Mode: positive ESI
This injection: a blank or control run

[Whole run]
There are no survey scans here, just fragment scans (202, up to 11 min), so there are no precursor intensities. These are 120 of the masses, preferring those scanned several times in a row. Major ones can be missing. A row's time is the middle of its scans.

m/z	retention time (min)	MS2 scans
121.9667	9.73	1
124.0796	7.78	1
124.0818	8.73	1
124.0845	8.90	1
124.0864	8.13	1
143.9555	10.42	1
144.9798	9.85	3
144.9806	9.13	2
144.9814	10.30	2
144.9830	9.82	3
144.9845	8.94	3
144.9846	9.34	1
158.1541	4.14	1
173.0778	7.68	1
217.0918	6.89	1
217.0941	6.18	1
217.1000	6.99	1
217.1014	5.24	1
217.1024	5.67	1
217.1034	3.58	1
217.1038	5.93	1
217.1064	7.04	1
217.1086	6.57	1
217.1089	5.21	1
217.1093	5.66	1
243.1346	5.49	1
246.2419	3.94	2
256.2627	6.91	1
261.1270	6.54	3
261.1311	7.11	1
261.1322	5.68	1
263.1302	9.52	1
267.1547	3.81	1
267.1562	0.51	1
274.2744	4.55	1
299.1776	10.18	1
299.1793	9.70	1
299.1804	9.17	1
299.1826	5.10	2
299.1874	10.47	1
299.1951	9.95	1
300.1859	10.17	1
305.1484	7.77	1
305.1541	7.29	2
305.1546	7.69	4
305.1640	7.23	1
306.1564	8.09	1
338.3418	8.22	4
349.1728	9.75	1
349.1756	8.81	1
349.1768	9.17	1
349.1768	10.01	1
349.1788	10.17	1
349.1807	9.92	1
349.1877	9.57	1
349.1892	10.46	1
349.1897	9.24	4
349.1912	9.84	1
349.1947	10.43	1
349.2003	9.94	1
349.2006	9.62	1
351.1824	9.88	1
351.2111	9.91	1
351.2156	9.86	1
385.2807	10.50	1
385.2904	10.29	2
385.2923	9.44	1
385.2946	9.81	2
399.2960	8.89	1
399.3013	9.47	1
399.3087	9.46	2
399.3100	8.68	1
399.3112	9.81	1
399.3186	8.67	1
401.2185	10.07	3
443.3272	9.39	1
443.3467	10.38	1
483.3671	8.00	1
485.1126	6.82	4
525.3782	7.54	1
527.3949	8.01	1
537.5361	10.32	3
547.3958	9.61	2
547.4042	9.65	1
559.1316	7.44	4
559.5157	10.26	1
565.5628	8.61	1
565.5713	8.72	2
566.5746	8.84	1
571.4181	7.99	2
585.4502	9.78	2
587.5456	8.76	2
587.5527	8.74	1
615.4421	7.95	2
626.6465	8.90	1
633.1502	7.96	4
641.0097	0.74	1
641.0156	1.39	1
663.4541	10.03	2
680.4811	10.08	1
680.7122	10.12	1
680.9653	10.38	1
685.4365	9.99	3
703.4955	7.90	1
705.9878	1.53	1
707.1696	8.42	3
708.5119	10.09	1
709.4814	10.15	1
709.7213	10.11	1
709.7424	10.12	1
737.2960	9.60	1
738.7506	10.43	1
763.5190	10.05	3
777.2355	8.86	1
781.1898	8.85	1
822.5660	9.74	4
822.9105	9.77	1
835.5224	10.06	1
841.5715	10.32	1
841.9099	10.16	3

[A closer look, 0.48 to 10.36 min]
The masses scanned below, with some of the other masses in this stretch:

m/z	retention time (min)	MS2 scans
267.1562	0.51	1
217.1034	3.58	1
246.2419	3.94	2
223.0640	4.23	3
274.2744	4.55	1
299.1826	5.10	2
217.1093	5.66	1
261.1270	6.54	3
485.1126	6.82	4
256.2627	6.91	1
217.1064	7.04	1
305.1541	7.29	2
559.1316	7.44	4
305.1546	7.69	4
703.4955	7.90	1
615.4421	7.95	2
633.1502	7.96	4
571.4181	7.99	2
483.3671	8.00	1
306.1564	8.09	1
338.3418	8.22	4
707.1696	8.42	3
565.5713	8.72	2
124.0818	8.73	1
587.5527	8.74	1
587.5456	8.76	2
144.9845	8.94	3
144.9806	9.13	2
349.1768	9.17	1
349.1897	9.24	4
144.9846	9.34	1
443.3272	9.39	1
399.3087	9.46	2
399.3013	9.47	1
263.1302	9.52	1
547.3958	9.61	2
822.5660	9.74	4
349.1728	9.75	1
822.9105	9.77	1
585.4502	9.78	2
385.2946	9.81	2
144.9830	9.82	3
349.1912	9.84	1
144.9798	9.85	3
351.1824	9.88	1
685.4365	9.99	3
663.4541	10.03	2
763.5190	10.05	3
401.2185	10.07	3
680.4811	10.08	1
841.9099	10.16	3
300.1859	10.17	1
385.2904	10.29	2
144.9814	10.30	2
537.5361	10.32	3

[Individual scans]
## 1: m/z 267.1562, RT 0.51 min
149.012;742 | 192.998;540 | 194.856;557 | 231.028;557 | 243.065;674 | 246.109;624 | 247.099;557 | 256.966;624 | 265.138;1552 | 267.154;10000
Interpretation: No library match. No formula scored well.

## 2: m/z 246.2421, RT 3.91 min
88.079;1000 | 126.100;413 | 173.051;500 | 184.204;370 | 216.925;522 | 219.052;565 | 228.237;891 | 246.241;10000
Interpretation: Composition C14H32NO2+; not identified further. This scan alone may not settle the call.

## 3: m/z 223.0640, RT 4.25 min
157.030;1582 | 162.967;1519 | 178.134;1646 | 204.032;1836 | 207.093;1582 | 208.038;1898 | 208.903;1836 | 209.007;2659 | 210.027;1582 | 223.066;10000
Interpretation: Reads as siloxane background ion. This scan alone may not settle the call.

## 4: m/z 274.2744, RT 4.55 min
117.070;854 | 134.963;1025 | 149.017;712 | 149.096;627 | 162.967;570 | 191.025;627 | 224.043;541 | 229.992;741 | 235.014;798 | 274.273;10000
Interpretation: Tentative composition C16H36NO2+.

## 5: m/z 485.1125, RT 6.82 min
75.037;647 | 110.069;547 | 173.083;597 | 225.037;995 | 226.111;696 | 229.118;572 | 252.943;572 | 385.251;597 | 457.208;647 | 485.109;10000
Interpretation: Composition C23H21F3N2NaO3S+; not identified further. Another ion of the same compound would help confirm this.

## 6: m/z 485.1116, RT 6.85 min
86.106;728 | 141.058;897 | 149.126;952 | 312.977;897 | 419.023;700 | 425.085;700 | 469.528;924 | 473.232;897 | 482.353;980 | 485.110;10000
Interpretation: Tentative composition C23H21F3N2NaO3S+. Another ion of the same compound would help confirm this.

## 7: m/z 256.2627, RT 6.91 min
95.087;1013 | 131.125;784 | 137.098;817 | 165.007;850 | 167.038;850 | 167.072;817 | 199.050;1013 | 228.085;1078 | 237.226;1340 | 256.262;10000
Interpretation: Tentative composition C16H34NO+. This scan alone may not settle the call.

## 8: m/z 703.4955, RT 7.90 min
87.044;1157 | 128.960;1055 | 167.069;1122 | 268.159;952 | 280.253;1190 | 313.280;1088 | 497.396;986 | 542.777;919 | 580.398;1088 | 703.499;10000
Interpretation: Tentative composition C36H72NaO11+. This scan alone may not settle the call.

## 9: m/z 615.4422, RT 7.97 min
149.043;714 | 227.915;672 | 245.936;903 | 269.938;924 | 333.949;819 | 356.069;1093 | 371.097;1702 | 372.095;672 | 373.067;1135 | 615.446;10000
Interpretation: Tentative composition C32H64NaO9+. Another ion of the same compound would help confirm this.

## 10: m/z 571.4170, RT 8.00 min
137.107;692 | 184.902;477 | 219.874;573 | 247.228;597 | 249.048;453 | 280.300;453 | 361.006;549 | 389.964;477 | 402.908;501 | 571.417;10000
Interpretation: Tentative composition C30H60NaO8+. Another ion of the same compound would help confirm this.

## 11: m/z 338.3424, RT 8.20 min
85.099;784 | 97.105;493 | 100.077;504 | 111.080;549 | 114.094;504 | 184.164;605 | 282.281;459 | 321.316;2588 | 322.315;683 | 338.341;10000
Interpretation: Composition C22H44NO+; not identified further.

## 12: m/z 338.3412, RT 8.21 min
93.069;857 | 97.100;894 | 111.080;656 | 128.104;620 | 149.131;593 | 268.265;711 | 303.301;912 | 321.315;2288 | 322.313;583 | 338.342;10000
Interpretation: Composition C22H44NO+; not identified further.

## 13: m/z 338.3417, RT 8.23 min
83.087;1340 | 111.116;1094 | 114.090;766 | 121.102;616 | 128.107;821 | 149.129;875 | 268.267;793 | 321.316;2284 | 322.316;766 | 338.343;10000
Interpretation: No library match. No formula scored well. Precursor loses NH3 to 321.316.

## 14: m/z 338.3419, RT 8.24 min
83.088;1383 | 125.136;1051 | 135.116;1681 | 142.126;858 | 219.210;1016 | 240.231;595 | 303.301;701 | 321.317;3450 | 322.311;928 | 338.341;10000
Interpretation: Composition C22H44NO+; not identified further.

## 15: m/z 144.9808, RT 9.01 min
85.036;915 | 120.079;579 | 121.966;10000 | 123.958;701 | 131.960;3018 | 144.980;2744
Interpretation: Reads as inorganic or metal-containing ion.

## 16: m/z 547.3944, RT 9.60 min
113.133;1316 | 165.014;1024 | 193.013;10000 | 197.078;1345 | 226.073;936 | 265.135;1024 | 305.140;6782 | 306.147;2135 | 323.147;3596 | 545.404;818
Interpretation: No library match. No formula scored well.

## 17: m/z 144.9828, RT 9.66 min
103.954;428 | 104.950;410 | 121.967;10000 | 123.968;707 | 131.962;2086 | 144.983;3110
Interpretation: Reads as inorganic or metal-containing ion.

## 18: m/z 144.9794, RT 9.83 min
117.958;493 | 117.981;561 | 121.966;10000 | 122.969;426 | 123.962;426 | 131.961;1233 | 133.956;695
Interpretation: Reads as inorganic or metal-containing ion.

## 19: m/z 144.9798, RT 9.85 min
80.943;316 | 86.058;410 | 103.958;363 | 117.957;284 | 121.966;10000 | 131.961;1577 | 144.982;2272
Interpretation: Reads as inorganic or metal-containing ion.

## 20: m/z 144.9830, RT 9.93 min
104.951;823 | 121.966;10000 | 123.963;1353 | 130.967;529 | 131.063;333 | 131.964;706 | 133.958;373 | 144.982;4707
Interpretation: Reads as inorganic or metal-containing ion.

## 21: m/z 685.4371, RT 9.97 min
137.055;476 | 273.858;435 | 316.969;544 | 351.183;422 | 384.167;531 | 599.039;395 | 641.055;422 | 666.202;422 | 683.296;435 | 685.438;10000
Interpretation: Tentative composition C42H63NaO4P+. Another ion of the same compound would help confirm this.

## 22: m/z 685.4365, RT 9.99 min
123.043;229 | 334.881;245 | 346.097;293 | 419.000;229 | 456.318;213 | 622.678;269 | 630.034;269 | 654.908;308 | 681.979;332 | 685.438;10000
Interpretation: Composition C42H63NaO4P+; not identified further. Another ion of the same compound would help confirm this.

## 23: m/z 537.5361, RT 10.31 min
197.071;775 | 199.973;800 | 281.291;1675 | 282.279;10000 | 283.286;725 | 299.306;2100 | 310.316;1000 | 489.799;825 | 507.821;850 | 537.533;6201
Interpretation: Likely formula C34H68N2O2 ([M+H]+, ion C34H69N2O2+).
Fragment ions:
537.533 C34H69N2O2+ (precursor)
299.306 C18H39N2O+
282.279 C18H36NO+
Candidates for C34H68N2O2 [M+H]+, with the chance of each:
N-[2-(hexadecanoylamino)ethyl]hexadecanamide, CCCCCCCCCCCCCCCC(=O)NCCNC(=O)CCCCCCCCCCCCCCC: 0.38
2-hexyl-N-[2-(2-hexyldecanoylamino)ethyl]decanamide, CCCCCCCCC(CCCCCC)C(=O)NCCNC(=O)C(CCCCCC)CCCCCCCC: 0.06
other: 0.56

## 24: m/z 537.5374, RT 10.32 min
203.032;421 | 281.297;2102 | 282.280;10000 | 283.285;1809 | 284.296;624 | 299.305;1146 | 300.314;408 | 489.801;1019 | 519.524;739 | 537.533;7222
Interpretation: Likely formula C34H68N2O2 ([M+H]+, ion C34H69N2O2+). This scan alone may not settle the call.
Fragment ions:
537.533 C34H69N2O2+ (precursor)
519.524 C34H67N2O+ (H2O lost)
299.305 C18H39N2O+
284.296 C18H38NO+
282.280 C18H36NO+
Candidates for C34H68N2O2 [M+H]+, with the chance of each:
N-[2-(hexadecanoylamino)ethyl]hexadecanamide, CCCCCCCCCCCCCCCC(=O)NCCNC(=O)CCCCCCCCCCCCCCC: 0.27
2-hexyl-N-[2-(2-hexyldecanoylamino)ethyl]decanamide, CCCCCCCCC(CCCCCC)C(=O)NCCNC(=O)C(CCCCCC)CCCCCCCC: 0.05
other: 0.68

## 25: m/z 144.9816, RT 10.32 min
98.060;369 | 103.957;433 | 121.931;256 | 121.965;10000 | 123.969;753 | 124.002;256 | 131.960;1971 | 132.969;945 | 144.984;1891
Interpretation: Reads as inorganic or metal-containing ion.

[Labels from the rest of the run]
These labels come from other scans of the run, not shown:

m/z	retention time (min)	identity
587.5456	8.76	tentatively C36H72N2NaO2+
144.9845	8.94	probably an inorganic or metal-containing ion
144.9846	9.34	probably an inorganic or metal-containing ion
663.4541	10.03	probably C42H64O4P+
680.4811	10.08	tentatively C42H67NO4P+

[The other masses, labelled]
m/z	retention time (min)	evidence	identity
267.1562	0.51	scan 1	not assigned
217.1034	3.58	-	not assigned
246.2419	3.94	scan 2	probably C14H32NO2+
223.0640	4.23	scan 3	probably a siloxane background ion
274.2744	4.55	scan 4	tentatively C16H36NO2+
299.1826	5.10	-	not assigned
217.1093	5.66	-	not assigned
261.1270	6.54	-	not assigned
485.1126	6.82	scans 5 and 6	probably C23H21F3N2NaO3S+
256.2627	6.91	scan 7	tentatively C16H34NO+
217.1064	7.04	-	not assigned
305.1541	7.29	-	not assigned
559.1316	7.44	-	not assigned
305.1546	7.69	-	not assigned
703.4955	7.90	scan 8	tentatively C36H72NaO11+
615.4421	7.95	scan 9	tentatively C32H64NaO9+
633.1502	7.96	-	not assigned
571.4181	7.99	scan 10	tentatively C30H60NaO8+
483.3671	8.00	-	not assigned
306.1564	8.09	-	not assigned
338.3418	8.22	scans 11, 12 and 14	probably C22H44NO+
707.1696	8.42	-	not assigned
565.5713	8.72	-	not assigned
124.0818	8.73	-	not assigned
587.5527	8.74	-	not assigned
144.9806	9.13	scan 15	probably an inorganic or metal-containing ion
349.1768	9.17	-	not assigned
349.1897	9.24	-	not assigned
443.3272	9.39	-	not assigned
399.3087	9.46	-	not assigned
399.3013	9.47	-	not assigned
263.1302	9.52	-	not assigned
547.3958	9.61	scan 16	not assigned
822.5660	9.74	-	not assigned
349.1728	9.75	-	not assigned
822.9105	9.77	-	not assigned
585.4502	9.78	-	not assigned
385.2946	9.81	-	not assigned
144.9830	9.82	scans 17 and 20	probably an inorganic or metal-containing ion
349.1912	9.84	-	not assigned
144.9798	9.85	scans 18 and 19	probably an inorganic or metal-containing ion
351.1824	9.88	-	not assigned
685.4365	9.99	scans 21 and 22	tentatively C42H63NaO4P+
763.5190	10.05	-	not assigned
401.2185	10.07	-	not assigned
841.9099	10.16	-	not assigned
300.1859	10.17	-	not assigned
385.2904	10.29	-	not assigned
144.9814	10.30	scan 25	probably an inorganic or metal-containing ion
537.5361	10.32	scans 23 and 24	probably C34H68N2O2 [M+H]+